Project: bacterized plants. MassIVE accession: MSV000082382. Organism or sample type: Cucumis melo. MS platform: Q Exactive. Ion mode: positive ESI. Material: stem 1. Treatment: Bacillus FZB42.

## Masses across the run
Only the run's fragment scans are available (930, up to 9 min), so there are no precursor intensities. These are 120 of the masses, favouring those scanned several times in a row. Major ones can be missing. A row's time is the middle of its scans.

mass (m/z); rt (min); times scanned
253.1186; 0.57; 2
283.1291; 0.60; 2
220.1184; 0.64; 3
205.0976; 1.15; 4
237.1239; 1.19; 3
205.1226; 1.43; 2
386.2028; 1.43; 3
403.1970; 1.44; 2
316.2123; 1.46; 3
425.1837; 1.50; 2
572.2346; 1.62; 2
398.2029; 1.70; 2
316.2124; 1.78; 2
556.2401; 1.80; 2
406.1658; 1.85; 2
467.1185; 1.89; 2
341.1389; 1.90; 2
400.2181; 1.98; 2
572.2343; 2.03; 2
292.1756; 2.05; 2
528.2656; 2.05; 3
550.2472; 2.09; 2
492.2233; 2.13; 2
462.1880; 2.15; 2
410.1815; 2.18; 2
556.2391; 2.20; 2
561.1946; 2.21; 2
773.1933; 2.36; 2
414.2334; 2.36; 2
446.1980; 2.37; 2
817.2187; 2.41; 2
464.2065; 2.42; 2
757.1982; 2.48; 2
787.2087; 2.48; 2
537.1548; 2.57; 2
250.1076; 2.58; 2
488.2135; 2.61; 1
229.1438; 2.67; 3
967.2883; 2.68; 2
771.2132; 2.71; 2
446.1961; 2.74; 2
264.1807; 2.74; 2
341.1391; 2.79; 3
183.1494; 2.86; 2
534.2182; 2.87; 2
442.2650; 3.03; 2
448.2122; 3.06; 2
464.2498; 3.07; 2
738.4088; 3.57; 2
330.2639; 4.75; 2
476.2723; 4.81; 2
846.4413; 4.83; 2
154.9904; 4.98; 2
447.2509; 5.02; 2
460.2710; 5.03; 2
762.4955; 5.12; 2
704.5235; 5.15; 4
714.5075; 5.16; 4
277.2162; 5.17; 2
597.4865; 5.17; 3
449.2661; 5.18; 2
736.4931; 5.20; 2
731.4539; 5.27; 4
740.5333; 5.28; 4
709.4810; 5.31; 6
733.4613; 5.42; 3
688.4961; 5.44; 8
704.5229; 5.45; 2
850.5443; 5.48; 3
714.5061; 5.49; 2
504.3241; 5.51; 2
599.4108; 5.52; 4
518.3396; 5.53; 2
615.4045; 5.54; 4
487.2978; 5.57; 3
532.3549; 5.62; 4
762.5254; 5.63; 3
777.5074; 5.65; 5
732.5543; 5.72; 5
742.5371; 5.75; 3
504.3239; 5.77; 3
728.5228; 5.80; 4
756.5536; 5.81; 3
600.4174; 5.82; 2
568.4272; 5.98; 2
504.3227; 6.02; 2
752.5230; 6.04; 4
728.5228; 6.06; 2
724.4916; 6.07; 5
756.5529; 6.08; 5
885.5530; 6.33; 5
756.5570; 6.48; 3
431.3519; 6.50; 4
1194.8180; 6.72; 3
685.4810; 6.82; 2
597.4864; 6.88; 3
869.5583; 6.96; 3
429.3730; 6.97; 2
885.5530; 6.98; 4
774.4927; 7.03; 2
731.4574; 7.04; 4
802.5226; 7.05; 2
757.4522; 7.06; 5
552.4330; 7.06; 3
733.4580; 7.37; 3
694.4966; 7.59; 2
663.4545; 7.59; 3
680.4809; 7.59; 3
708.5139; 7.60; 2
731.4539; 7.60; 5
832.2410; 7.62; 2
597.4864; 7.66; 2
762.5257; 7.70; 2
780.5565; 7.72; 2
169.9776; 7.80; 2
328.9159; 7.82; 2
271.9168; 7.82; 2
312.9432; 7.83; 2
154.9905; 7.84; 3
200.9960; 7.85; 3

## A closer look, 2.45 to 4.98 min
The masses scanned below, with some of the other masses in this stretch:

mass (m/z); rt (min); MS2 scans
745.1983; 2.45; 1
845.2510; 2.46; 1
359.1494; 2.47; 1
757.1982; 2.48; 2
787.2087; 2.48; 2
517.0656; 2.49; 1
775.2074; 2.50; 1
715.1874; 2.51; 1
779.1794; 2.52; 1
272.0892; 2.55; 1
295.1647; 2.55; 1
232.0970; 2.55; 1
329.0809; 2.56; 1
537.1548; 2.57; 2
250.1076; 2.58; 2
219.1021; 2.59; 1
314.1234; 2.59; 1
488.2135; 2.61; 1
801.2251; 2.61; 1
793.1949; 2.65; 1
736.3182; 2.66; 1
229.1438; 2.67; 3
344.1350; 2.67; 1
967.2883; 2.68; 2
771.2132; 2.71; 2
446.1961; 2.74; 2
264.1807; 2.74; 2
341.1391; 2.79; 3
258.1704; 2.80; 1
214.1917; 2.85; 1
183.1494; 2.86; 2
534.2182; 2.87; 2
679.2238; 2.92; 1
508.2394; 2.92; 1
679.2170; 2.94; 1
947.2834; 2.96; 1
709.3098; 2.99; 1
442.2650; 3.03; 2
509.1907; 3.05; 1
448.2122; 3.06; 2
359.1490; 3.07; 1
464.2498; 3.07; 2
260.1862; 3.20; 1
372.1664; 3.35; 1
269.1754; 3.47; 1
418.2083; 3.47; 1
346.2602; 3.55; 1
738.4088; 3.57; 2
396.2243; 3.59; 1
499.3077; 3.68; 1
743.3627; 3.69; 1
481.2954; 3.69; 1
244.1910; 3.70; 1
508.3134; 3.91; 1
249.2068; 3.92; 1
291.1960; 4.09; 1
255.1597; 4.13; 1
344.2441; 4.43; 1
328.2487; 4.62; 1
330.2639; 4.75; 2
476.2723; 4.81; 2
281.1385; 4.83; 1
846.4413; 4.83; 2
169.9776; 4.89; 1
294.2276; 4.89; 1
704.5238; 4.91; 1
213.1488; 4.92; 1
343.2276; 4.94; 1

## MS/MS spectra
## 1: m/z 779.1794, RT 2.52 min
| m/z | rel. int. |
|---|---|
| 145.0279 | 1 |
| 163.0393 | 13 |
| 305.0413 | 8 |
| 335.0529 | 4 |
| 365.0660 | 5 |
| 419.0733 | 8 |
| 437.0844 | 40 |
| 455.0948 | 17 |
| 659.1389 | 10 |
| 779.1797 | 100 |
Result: [M+Na]+ of C36H36O18; a weak lead is Isovitexin 7-O-(6'''-caffeoyl)-glucopyranoside, O=C(C=Cc1ccc(O)c(O)c1)OCC1OC(Oc2cc3oc(-c4ccc(O)cc4)cc(=O)c3c(O)c2C2OC(CO)C(O)C(O)C2O)C(O)C(O)C1O or something close to it. (p = 0.53). Likely class: Flavonoids.
Ranked candidates for C36H36O18 [M+Na]+: 0.13 Isovitexin 7-O-(6'''-caffeoyl)-glucopyranoside, O=C(C=Cc1ccc(O)c(O)c1)OCC1OC(Oc2cc3oc(-c4ccc(O)cc4)cc(=O)c3c(O)c2C2OC(CO)C(O)C(O)C2O)C(O)C(O)C1O; 0.06 O=C(C=Cc1ccc(O)c(O)c1)OCC1OC(OC2C(c3c(O)cc4oc(-c5ccc(O)cc5)cc(=O)c4c3O)OC(CO)C(O)C2O)C(O)C(O)C1O; 0.81 none of these
Peaks: m/z 779.1797 C36H36NaO18+ precursor; m/z 455.0948 C21H20NaO10+; m/z 437.0844 C21H18NaO9+; m/z 419.0733 C21H16NaO8+; m/z 365.0660 C20H13O7+; m/z 335.0529 C17H12NaO6+; m/z 305.0413 C16H10NaO5+; m/z 163.0393 C9H7O3+

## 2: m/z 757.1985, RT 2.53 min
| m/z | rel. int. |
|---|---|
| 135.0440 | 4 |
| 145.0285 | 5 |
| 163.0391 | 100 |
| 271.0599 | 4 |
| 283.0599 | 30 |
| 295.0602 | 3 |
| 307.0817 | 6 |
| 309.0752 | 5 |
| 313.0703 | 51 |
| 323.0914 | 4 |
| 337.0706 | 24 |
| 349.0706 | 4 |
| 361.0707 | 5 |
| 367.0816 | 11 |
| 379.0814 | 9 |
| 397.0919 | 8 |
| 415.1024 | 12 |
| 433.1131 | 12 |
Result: Comes out with scan 1, and the two masses fit one molecule, C36H36O18, as [M+Na]+ there and [M+H]+ here. Going by this scan only: [M+H]+ of C36H36O18; a weak lead is O=C(C=Cc1ccc(O)c(O)c1)OCC1OC(OC2C(c3c(O)cc4oc(-c5ccc(O)cc5)cc(=O)c4c3O)OC(CO)C(O)C2O)C(O)C(O)C1O or something close to it. (p = 0.53). Likely class: Flavonoids.
Ranked candidates for C36H36O18 [M+H]+: 0.23 O=C(C=Cc1ccc(O)c(O)c1)OCC1OC(OC2C(c3c(O)cc4oc(-c5ccc(O)cc5)cc(=O)c4c3O)OC(CO)C(O)C2O)C(O)C(O)C1O; 0.08 Isovitexin 7-O-(6'''-caffeoyl)-glucopyranoside, O=C(C=Cc1ccc(O)c(O)c1)OCC1OC(Oc2cc3oc(-c4ccc(O)cc4)cc(=O)c3c(O)c2C2OC(CO)C(O)C(O)C2O)C(O)C(O)C1O; 0.69 none of these
Peaks: m/z 433.1131 C21H21O10+; m/z 415.1024 C21H19O9+; m/z 397.0919 C21H17O8+; m/z 379.0814 C21H15O7+; m/z 367.0816 C20H15O7+; m/z 361.0707 C21H13O6+; m/z 337.0706 C19H13O6+; m/z 313.0703 C17H13O6+; m/z 309.0752 C18H13O5+; m/z 307.0817 C15H15O7+; m/z 283.0599 C16H11O5+; m/z 271.0599 C15H11O5+; m/z 163.0391 C9H7O3+; m/z 145.0285 C9H5O2+

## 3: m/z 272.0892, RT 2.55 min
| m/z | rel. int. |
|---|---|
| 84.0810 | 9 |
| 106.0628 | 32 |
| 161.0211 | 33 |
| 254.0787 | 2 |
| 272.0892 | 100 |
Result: C13H15NNaO4+; most likely C13H15NO4 as [M+Na]+. No structure assigned. (p = 0.78).
Ranked candidates for C13H15NO4 [M+Na]+: 0.17 1-(3-hydroxybenzoyl)piperidine-2-carboxylic acid, O=C(O)C1CCCCN1C(=O)c1cccc(O)c1; 0.83 none of these
Peaks: m/z 272.0892 C13H15NNaO4+ precursor; m/z 254.0787 C13H13NNaO3+ (loss of H2O); m/z 161.0211 C7H6NaO3+ (loss of C6H9NO); m/z 106.0628 C5H9NNa+ (loss of C8H6O4); m/z 84.0810 C5H10N+ (loss of C8H5NaO4)

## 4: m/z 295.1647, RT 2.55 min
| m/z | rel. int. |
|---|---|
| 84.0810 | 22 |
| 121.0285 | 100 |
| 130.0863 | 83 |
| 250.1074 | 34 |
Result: Mass differences fit C2H7N to 250.1074. By mass alone: 130.0863 C6H12NO2+, 84.0810 C5H10N+. Ranked ion formulas (unconfirmed): C15H23N2O4+, score 0.48.

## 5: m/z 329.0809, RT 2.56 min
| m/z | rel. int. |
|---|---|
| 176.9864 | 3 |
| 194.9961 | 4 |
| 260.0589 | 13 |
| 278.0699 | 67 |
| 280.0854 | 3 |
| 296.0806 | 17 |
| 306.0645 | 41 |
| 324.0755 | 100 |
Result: Likely metal adduct ion. (p = 0.52)

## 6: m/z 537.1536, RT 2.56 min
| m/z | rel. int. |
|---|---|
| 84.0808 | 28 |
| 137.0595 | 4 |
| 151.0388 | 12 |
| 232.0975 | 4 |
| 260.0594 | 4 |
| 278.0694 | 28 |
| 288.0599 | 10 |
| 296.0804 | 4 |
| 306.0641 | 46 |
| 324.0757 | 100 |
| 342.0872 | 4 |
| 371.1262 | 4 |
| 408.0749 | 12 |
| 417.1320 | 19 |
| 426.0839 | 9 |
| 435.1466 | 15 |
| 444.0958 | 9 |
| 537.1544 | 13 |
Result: By mass alone: 84.0808 C5H10N+. Ranked ion formulas (unconfirmed): C24H29N2O10S+, score 0.42.

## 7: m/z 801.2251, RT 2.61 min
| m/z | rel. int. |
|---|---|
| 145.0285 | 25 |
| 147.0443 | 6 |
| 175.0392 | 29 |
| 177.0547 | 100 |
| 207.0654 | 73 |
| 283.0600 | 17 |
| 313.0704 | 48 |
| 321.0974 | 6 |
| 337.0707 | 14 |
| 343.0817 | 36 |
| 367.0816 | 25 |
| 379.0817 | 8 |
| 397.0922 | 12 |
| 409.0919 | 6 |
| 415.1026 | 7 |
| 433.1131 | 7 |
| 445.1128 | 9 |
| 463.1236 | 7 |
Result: [M+H]+ of C38H40O19; a weak lead is 6'''-O-Sinapoylsaponarin, COc1cc(C=CC(=O)OCC2OC(Oc3cc4oc(-c5ccc(O)cc5)cc(=O)c4c(O)c3C3OC(CO)C(O)C(O)C3O)C(O)C(O)C2O)cc(OC)c1O or something close to it. (p = 0.52). Likely class: Flavonoids.
Ranked candidates for C38H40O19 [M+H]+: 0.15 6'''-O-Sinapoylsaponarin, COc1cc(C=CC(=O)OCC2OC(Oc3cc4oc(-c5ccc(O)cc5)cc(=O)c4c(O)c3C3OC(CO)C(O)C(O)C3O)C(O)C(O)C2O)cc(OC)c1O; 0.09 2''-O-(6-sinapoylglucosyl)isovitexin, COc1cc(C=CC(=O)OCC2OC(OC3C(c4c(O)cc5oc(-c6ccc(O)cc6)cc(=O)c5c4O)OC(CO)C(O)C3O)C(O)C(O)C2O)cc(OC)c1O; 0.76 none of these
Peaks: m/z 463.1236 C22H23O11+; m/z 445.1128 C22H21O10+; m/z 433.1131 C21H21O10+; m/z 415.1026 C21H19O9+; m/z 409.0919 C22H17O8+; m/z 397.0922 C21H17O8+; m/z 379.0817 C21H15O7+; m/z 367.0816 C20H15O7+; m/z 343.0817 C18H15O7+; m/z 337.0707 C19H13O6+; m/z 321.0974 C16H17O7+; m/z 313.0704 C17H13O6+; m/z 283.0600 C16H11O5+; m/z 207.0654 C11H11O4+; m/z 177.0547 C10H9O3+; m/z 175.0392 C10H7O3+; m/z 147.0443 C9H7O2+; m/z 145.0285 C9H5O2+

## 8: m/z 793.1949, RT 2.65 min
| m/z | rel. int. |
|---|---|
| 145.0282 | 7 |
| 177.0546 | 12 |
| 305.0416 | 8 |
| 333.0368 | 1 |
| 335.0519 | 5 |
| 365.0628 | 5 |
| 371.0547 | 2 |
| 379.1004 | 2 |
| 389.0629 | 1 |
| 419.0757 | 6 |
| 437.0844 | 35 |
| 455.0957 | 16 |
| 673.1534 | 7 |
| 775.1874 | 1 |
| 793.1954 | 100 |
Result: C37H38NaO18+; most likely C37H38O18 as [M+Na]+. No structure assigned. (p = 0.99). Likely class: Flavonoids.
Ranked candidates for C37H38O18 [M+Na]+: 0.27 2''-O-(6-feruloylglucosyl)isovitexin, COc1cc(C=CC(=O)OCC2OC(OC3C(c4c(O)cc5oc(-c6ccc(O)cc6)cc(=O)c5c4O)OC(CO)C(O)C3O)C(O)C(O)C2O)ccc1O; 0.12 6'''-Feruloylsaponarin, COc1cc(C=CC(=O)OCC2OC(Oc3cc4oc(-c5ccc(O)cc5)cc(=O)c4c(O)c3C3OC(CO)C(O)C(O)C3O)C(O)C(O)C2O)ccc1O; 0.61 none of these
Peaks: m/z 793.1954 C37H38NaO18+ precursor; m/z 775.1874 C37H36NaO17+ (loss of H2O); m/z 455.0957 C21H20NaO10+; m/z 437.0844 C21H18NaO9+; m/z 379.1004 C16H20NaO9+; m/z 365.0628 C18H14NaO7+; m/z 335.0519 C17H12NaO6+; m/z 305.0416 C16H10NaO5+; m/z 177.0546 C10H9O3+; m/z 145.0282 C9H5O2+

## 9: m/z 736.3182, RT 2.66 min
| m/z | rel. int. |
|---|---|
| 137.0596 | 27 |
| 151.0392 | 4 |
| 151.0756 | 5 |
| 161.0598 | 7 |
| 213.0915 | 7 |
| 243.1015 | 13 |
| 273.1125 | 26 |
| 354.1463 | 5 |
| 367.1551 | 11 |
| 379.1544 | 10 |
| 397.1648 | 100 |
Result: Ranked ion formulas (unconfirmed): C36H50NO15+, score 0.54. Top candidate: [M+NH4]+ of C36H46O15. If C36H50NO15+: fragments: 397.1648 C23H25O6+, 379.1544 C23H23O5+, 367.1551 C22H23O5+, 273.1125 C16H17O4+, 243.1015 C15H15O3+, 213.0915 C14H13O2+, 161.0598 C10H9O2+, 151.0756 C9H11O2+, 151.0392 C8H7O3+, 137.0596 C8H9O2+.

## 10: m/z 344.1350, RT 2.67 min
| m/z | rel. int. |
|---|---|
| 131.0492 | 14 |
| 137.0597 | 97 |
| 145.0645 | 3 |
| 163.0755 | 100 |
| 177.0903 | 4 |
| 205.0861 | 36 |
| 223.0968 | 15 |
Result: C15H22NO8+; most likely C15H18O8 as [M+NH4]+. No structure assigned. (p = 0.72).
Peaks: m/z 223.0968 C12H15O4+ (loss of C3H7NO4); m/z 205.0861 C12H13O3+ (loss of C3H9NO5); m/z 177.0903 C11H13O2+ (loss of C4H9NO6); m/z 163.0755 C10H11O2+ (loss of C5H11NO6); m/z 137.0597 C8H9O2+; m/z 131.0492 C9H7O+

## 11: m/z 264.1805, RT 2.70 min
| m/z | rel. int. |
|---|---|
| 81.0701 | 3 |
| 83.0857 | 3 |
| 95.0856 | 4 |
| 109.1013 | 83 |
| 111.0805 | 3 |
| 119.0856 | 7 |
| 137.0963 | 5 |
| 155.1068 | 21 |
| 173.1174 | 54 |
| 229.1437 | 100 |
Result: A weak lead: MG 9:1;O, C12H22O5, [M+NH4]+. (p = 0.57).
Peaks: m/z 229.1437 C12H21O4+ (loss of H2O + NH3); m/z 173.1174 C9H17O3+ (loss of C3H9NO2); m/z 155.1068 C9H15O2+; m/z 137.0963 C9H13O+; m/z 119.0856 C9H11+; m/z 109.1013 C8H13+

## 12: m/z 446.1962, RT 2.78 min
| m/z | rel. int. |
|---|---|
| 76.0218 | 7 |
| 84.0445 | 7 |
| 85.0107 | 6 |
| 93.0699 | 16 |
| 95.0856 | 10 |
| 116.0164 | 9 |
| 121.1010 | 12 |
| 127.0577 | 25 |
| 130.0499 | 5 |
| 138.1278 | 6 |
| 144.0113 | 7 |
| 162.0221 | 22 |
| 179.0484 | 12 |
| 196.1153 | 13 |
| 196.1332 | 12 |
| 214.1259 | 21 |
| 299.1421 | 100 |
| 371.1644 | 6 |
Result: Tentative composition C19H32N3O7S+. (p = 0.59).
Peaks: m/z 371.1644 C17H27N2O5S+ (loss of C2H5NO2); m/z 299.1421 C14H23N2O3S+ (loss of C5H9NO4); m/z 214.1259 C11H20NOS+; m/z 196.1332 C11H18NO2+; m/z 196.1153 C11H18NS+; m/z 162.0221 C5H8NO3S+; m/z 144.0113 C5H6NO2S+; m/z 138.1278 C9H16N+; m/z 130.0499 C5H8NO3+; m/z 127.0577 C7H11S+; m/z 121.1010 C9H13+; m/z 116.0164 C4H6NOS+; m/z 95.0856 C7H11+; m/z 93.0699 C7H9+; m/z 85.0107 C4H5S+; m/z 84.0445 C4H6NO+; m/z 76.0218 C2H6NS+

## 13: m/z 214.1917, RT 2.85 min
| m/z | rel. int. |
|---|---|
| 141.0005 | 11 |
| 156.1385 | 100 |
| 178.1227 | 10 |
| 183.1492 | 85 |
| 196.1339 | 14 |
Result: Tentative composition C11H24N3O+. (p = 0.72).
Peaks: m/z 183.1492 C10H19N2O+ (loss of CH5N); m/z 156.1385 C9H18NO+ (loss of C2H6N2)

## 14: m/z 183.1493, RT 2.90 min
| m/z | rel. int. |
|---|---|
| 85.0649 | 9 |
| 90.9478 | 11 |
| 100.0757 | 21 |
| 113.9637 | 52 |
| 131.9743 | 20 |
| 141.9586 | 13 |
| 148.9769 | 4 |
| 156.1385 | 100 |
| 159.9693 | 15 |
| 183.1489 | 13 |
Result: C10H19N2O+; most likely C10H18N2O as [M+H]+. No structure assigned. A better scan would help confirm this. (p = 0.93).
Peaks: m/z 183.1489 C10H19N2O+ precursor; m/z 156.1385 C9H18NO+ (loss of HCN); m/z 100.0757 C5H10NO+ (loss of C5H9N); m/z 85.0649 C5H9O+ (loss of C5H10N2)

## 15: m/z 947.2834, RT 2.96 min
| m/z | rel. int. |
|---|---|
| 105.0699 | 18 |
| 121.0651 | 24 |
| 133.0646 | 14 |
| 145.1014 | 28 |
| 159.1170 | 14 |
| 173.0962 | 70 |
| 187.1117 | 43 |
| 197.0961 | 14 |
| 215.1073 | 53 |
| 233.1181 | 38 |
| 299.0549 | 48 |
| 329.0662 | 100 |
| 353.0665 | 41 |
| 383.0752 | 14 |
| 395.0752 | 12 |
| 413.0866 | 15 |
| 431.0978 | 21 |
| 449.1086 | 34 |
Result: By mass alone: 159.1170 C12H15+, 145.1014 C11H13+, 121.0651 C8H9O+, 105.0699 C8H9+.

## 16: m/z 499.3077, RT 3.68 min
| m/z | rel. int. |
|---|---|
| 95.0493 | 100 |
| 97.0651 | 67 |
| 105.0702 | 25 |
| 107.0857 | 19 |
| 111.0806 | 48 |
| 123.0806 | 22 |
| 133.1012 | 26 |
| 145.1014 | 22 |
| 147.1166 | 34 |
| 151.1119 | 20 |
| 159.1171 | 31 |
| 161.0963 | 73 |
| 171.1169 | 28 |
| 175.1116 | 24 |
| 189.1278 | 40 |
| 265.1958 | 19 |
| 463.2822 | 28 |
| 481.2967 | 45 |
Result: Ion formula C30H43O6+; adduct and structure open. (p = 1.00).
Peaks: m/z 481.2967 C30H41O5+ (loss of H2O); m/z 265.1958 C20H25+; m/z 189.1278 C13H17O+; m/z 175.1116 C12H15O+; m/z 171.1169 C13H15+; m/z 161.0963 C11H13O+; m/z 159.1171 C12H15+; m/z 151.1119 C10H15O+; m/z 147.1166 C11H15+; m/z 145.1014 C11H13+; m/z 133.1012 C10H13+; m/z 123.0806 C8H11O+; m/z 111.0806 C7H11O+; m/z 107.0857 C8H11+; m/z 105.0702 C8H9+; m/z 97.0651 C6H9O+; m/z 95.0493 C6H7O+

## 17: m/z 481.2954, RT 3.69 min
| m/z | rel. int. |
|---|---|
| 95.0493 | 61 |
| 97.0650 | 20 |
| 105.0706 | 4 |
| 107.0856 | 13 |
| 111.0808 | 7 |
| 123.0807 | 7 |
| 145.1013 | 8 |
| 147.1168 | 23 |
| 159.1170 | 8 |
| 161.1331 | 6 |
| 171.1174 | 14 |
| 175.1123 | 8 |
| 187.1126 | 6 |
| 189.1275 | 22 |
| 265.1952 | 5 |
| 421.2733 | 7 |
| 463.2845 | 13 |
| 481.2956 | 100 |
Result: Ion formula C30H41O5+; adduct and structure open. (p = 1.00). Likely class: Steroids and steroid derivatives.
Peaks: m/z 481.2956 C30H41O5+ precursor; m/z 463.2845 C30H39O4+ (loss of H2O); m/z 421.2733 C28H37O3+ (loss of C2H4O2); m/z 265.1952 C20H25+; m/z 189.1275 C13H17O+; m/z 187.1126 C13H15O+; m/z 175.1123 C12H15O+; m/z 171.1174 C13H15+; m/z 161.1331 C12H17+; m/z 159.1170 C12H15+; m/z 147.1168 C11H15+; m/z 145.1013 C11H13+; m/z 123.0807 C8H11O+; m/z 111.0808 C7H11O+; m/z 107.0856 C8H11+; m/z 105.0706 C8H9+; m/z 97.0650 C6H9O+; m/z 95.0493 C6H7O+

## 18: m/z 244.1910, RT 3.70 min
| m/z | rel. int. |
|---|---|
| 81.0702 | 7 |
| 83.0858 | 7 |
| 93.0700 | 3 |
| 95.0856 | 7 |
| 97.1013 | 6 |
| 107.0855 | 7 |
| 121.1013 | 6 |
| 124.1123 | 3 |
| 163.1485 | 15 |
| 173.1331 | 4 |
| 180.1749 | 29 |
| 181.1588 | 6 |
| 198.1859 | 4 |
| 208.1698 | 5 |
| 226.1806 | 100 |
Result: C13H26NO3+; most likely C13H25NO3 as [M+H]+. No structure assigned. (p = 0.99).
Ranked candidates for C13H25NO3 [M+H]+: 0.21 13-amino-13-oxotridecanoic acid, NC(=O)CCCCCCCCCCCC(=O)O (in silico); 0.79 none of these
Peaks: m/z 226.1806 C13H24NO2+ (loss of H2O); m/z 208.1698 C13H22NO+ (loss of 2 H2O); m/z 198.1859 C12H24NO+ (loss of CH2O2); m/z 181.1588 C12H21O+ (loss of CH5NO2); m/z 180.1749 C12H22N+ (loss of CH2O2 + H2O); m/z 163.1485 C12H19+; m/z 121.1013 C9H13+; m/z 107.0855 C8H11+; m/z 97.1013 C7H13+ (loss of C6H13NO3); m/z 95.0856 C7H11+ (loss of C6H15NO3); m/z 83.0858 C6H11+ (loss of C7H15NO3); m/z 81.0702 C6H9+ (loss of C7H17NO3)

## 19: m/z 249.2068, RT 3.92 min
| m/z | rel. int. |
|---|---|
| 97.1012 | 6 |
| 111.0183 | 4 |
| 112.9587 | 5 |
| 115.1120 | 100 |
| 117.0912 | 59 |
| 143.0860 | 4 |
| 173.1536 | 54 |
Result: C13H29O4+; most likely C13H28O4 as [M+H]+. No structure assigned. (p = 0.99). Likely class: Organooxygen compounds.
Peaks: m/z 173.1536 C10H21O2+ (loss of C3H8O2); m/z 117.0912 C6H13O2+ (loss of C7H16O2); m/z 115.1120 C7H15O+ (loss of C6H14O3); m/z 97.1012 C7H13+

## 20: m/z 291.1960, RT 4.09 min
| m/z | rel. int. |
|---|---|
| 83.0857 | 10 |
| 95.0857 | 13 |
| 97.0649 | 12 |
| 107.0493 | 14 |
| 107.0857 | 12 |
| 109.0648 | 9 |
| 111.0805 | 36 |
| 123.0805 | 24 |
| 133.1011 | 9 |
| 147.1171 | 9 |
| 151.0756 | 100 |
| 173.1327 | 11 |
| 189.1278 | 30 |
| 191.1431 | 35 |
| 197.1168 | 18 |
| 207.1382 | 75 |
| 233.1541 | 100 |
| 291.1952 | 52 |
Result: Ion formula C18H27O3+; adduct and structure open. (p = 0.99).
Peaks: m/z 291.1952 C18H27O3+ precursor; m/z 233.1541 C15H21O2+ (loss of C3H6O); m/z 207.1382 C13H19O2+ (loss of C5H8O); m/z 197.1168 C11H17O3+ (loss of C7H10); m/z 191.1431 C13H19O+ (loss of C5H8O2); m/z 189.1278 C13H17O+ (loss of C5H10O2); m/z 173.1327 C13H17+ (loss of C5H10O3); m/z 151.0756 C9H11O2+ (loss of C9H16O); m/z 147.1171 C11H15+ (loss of C7H12O3); m/z 133.1011 C10H13+ (loss of C8H14O3); m/z 123.0805 C8H11O+ (loss of C10H16O2); m/z 111.0805 C7H11O+ (loss of C11H16O2); m/z 109.0648 C7H9O+ (loss of C11H18O2); m/z 107.0857 C8H11+ (loss of C10H16O3); m/z 107.0493 C7H7O+ (loss of C11H20O2); m/z 97.0649 C6H9O+ (loss of C12H18O2); m/z 95.0857 C7H11+ (loss of C11H16O3); m/z 83.0857 C6H11+

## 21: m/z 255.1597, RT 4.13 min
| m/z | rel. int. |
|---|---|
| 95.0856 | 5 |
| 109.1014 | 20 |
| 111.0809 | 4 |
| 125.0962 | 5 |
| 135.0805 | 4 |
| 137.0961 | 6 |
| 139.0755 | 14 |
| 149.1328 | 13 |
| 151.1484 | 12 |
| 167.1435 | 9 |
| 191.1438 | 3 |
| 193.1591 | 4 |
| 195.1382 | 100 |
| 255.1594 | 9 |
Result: C14H23O4+; most likely C14H22O4 as [M+H]+. No structure assigned. (p = 0.91).
Peaks: m/z 255.1594 C14H23O4+ precursor; m/z 195.1382 C12H19O2+ (loss of C2H4O2); m/z 167.1435 C11H19O+ (loss of C3H4O3); m/z 151.1484 C11H19+ (loss of C3H4O4); m/z 149.1328 C11H17+ (loss of C3H6O4); m/z 139.0755 C8H11O2+ (loss of C6H12O2); m/z 137.0961 C9H13O+ (loss of C5H10O3); m/z 125.0962 C8H13O+ (loss of C6H10O3); m/z 109.1014 C8H13+ (loss of C6H10O4); m/z 95.0856 C7H11+ (loss of C7H12O4)

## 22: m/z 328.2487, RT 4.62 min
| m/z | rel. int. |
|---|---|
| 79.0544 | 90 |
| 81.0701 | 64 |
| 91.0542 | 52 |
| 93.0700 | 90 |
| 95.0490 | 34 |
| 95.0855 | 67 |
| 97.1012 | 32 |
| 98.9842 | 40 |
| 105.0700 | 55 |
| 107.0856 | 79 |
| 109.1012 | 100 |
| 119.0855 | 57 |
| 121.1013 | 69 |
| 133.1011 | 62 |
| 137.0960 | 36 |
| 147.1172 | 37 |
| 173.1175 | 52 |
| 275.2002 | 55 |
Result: Ion formula C18H34NO4+; adduct and structure open. (p = 1.00).
Peaks: m/z 275.2002 C18H27O2+ (loss of 2 H2O + NH3); m/z 173.1175 C9H17O3+ (loss of C9H17NO); m/z 147.1172 C11H15+; m/z 137.0960 C9H13O+ (loss of C9H21NO3); m/z 133.1011 C10H13+; m/z 121.1013 C9H13+; m/z 119.0855 C9H11+; m/z 109.1012 C8H13+; m/z 107.0856 C8H11+; m/z 105.0700 C8H9+; m/z 97.1012 C7H13+; m/z 95.0855 C7H11+; m/z 95.0490 C6H7O+; m/z 93.0700 C7H9+; m/z 91.0542 C7H7+; m/z 81.0701 C6H9+; m/z 79.0544 C6H7+

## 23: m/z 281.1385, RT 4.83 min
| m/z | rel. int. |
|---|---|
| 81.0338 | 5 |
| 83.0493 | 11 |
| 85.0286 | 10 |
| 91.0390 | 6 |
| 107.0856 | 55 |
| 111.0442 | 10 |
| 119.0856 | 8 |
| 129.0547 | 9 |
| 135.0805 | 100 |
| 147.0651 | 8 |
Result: Ion formula C15H21O5+; adduct and structure open. (p = 0.99).
Ranked candidates for C15H22O6 [M+H-H2O]+: 0.09 Cc1ccc(C2OC(CO)C(O)C(C(O)CO)O2)cc1C; 0.05 Cc1ccc(C2OCC(O)C(C(O)C(O)CO)O2)c(C)c1; 0.86 none of these
Peaks: m/z 147.0651 C6H11O4+ (loss of C9H10O); m/z 135.0805 C9H11O+ (loss of C6H10O4); m/z 129.0547 C6H9O3+ (loss of C9H12O2); m/z 119.0856 C9H11+ (loss of C6H10O5); m/z 111.0442 C6H7O2+ (loss of C9H14O3); m/z 107.0856 C8H11+ (loss of C7H10O5); m/z 91.0390 C3H7O3+ (loss of C12H14O2); m/z 85.0286 C4H5O2+ (loss of C11H16O3); m/z 83.0493 C5H7O+ (loss of C10H14O4); m/z 81.0338 C5H5O+

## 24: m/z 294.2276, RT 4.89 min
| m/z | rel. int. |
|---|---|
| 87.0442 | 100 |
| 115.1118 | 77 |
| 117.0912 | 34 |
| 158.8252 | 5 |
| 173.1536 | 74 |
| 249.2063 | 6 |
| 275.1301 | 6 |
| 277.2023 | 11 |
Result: C14H32NO5+; most likely C14H28O5 as [M+NH4]+. No structure assigned. (p = 0.98).
Ranked candidates for C14H28O5 [M+NH4]+: 0.09 2-[2-(2-butoxypropoxy)propoxy]propyl formate, CCCCOC(C)COC(C)COC(C)COC=O; 0.07 CCCCOCC(C)OCC(C)OCC(C)OC=O (in silico); 0.03 CCCCOCCCOCCCOCCCOC=O (in silico); 0.03 2-[2-(2-butan-2-yloxypropoxy)propoxy]propyl formate, CCC(C)OC(C)COC(C)COC(C)COC=O; 0.78 none of these
Peaks: m/z 277.2023 C14H29O5+ (loss of NH3); m/z 249.2063 C13H29O4+ (loss of CH3NO); m/z 173.1536 C10H21O2+ (loss of C4H11NO3); m/z 117.0912 C6H13O2+ (loss of C8H19NO3); m/z 115.1118 C7H15O+ (loss of C7H17NO4); m/z 87.0442 C4H7O2+

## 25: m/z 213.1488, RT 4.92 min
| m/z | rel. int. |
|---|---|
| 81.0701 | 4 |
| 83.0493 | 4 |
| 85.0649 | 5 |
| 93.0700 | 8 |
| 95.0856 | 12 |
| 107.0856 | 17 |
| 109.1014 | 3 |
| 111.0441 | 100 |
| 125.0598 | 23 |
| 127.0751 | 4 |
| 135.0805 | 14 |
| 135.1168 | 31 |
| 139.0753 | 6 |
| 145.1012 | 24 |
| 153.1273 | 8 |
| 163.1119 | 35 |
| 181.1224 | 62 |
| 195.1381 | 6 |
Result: Ion formula C12H21O3+; adduct and structure open. (p = 1.00).
Peaks: m/z 195.1381 C12H19O2+ (loss of H2O); m/z 181.1224 C11H17O2+ (loss of CH4O); m/z 163.1119 C11H15O+; m/z 153.1273 C10H17O+ (loss of C2H4O2); m/z 145.1012 C11H13+; m/z 139.0753 C8H11O2+ (loss of C4H10O); m/z 135.1168 C10H15+ (loss of C2H6O3); m/z 135.0805 C9H11O+; m/z 125.0598 C7H9O2+ (loss of C5H12O); m/z 111.0441 C6H7O2+ (loss of C6H14O); m/z 107.0856 C8H11+ (loss of C4H10O3); m/z 95.0856 C7H11+ (loss of C5H10O3); m/z 93.0700 C7H9+ (loss of C5H12O3); m/z 85.0649 C5H9O+ (loss of C7H12O2); m/z 83.0493 C5H7O+ (loss of C7H14O2)

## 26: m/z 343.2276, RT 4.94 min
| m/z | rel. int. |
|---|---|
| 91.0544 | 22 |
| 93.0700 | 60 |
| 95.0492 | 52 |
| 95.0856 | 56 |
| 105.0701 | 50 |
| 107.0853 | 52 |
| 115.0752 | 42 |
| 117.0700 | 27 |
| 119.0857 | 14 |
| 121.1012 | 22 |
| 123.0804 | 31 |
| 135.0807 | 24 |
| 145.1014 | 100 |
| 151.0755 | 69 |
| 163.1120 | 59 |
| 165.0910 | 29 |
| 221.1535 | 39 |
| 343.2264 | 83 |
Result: Ion formula C22H31O3+; adduct and structure open. (p = 1.00).
Peaks: m/z 343.2264 C22H31O3+ precursor; m/z 221.1535 C14H21O2+ (loss of C8H10O); m/z 165.0910 C10H13O2+ (loss of C12H18O); m/z 163.1120 C11H15O+ (loss of C11H16O2); m/z 151.0755 C9H11O2+ (loss of C13H20O); m/z 145.1014 C11H13+ (loss of C11H18O3); m/z 135.0807 C9H11O+; m/z 123.0804 C8H11O+; m/z 121.1012 C9H13+; m/z 119.0857 C9H11+; m/z 117.0700 C9H9+; m/z 115.0752 C6H11O2+; m/z 107.0853 C8H11+; m/z 105.0701 C8H9+; m/z 95.0856 C7H11+; m/z 95.0492 C6H7O+; m/z 93.0700 C7H9+; m/z 91.0544 C7H7+

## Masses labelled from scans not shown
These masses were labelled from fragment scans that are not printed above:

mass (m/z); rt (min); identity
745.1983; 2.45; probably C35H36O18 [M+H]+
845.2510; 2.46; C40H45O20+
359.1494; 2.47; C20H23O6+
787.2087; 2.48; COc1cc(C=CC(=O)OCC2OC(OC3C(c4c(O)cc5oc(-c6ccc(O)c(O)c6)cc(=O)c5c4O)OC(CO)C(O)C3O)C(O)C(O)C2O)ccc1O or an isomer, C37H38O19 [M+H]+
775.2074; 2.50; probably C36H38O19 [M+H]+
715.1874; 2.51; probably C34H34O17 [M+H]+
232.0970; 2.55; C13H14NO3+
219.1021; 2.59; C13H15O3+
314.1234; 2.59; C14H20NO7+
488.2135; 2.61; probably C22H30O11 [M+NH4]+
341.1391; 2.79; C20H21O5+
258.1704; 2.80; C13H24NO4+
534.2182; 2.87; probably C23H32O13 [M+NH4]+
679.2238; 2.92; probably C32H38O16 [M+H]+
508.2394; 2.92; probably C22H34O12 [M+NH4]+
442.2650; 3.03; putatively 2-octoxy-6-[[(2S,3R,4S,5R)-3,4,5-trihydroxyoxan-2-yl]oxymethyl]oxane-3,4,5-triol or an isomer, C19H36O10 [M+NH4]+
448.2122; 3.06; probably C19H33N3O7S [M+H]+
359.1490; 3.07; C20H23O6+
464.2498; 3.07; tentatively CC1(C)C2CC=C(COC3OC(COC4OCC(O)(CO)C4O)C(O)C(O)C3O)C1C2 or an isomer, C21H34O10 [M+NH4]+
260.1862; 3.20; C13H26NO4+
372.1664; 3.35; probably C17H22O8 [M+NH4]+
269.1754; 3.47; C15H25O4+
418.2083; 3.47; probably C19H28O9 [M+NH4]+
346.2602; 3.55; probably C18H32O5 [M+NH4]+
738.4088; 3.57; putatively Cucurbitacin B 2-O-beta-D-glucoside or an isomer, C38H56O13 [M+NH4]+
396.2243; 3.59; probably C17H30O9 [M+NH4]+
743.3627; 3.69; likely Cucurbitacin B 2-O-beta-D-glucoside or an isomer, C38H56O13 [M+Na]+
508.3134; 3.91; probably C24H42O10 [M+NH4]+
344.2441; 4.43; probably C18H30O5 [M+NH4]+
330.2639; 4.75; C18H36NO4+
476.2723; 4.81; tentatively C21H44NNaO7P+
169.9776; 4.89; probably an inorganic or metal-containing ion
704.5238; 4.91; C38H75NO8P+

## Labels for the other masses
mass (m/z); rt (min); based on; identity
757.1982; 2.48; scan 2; tentatively O=C(C=Cc1ccc(O)c(O)c1)OCC1OC(OC2C(c3c(O)cc4oc(-c5ccc(O)cc5)cc(=O)c4c3O)OC(CO)C(O)C2O)C(O)C(O)C1O or an isomer, C36H36O18 [M+H]+
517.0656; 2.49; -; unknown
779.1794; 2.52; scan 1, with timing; tentatively Isovitexin 7-O-(6'''-caffeoyl)-glucopyranoside or an isomer, C36H36O18 [M+Na]+, though it may just be [M+Na]+ of the molecule that gives 757.1982 (C36H36O18)
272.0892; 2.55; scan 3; probably C13H15NO4 [M+Na]+
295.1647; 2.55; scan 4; unknown
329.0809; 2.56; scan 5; probably a metal adduct ion
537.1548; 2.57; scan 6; unknown
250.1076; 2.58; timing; probably [M+H]+ of the molecule that gives 272.0892 (C13H15NO4)
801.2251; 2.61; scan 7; tentatively 6'''-O-Sinapoylsaponarin or an isomer, C38H40O19 [M+H]+
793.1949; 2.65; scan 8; probably C37H38O18 [M+Na]+
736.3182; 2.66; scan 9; unknown
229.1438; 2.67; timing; probably [M+H-H2O]+ of the molecule that gives 264.1807 (tentatively MG 9:1;O)
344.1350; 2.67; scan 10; probably C15H18O8 [M+NH4]+
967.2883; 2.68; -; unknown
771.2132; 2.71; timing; probably [M+H]+ of the molecule that gives 793.1949 (C37H38O18)
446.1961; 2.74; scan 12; tentatively C19H32N3O7S+
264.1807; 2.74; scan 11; tentatively MG 9:1;O, C12H22O5 [M+NH4]+
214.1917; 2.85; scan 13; tentatively C11H24N3O+
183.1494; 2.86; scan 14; probably C10H18N2O [M+H]+
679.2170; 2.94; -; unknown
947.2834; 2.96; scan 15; unknown
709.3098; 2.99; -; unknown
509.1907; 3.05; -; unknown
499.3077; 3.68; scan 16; C30H43O6+
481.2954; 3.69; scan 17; C30H41O5+
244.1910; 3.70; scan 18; probably C13H25NO3 [M+H]+
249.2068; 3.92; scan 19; probably C13H28O4 [M+H]+
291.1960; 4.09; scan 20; C18H27O3+
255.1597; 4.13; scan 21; probably C14H22O4 [M+H]+
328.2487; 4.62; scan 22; C18H34NO4+
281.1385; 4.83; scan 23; C15H21O5+
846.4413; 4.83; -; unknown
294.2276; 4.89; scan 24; probably C14H28O5 [M+NH4]+
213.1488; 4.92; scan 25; C12H21O3+
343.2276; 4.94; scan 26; C22H31O3+

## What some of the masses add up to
- At 2.55 min, 2 masses probably come from one molecule, C13H15NO4: 272.0892 [M+Na]+ and 250.1076 [M+H]+.
- At 2.65 min, 2 masses probably come from one molecule, C37H38O18: 793.1949 [M+Na]+ and 771.2132 [M+H]+.
- At 2.74 min, 2 masses probably come from one molecule, tentatively MG 9:1;O (C12H22O5): 264.1807 [M+NH4]+ and 229.1438 [M+H-H2O]+.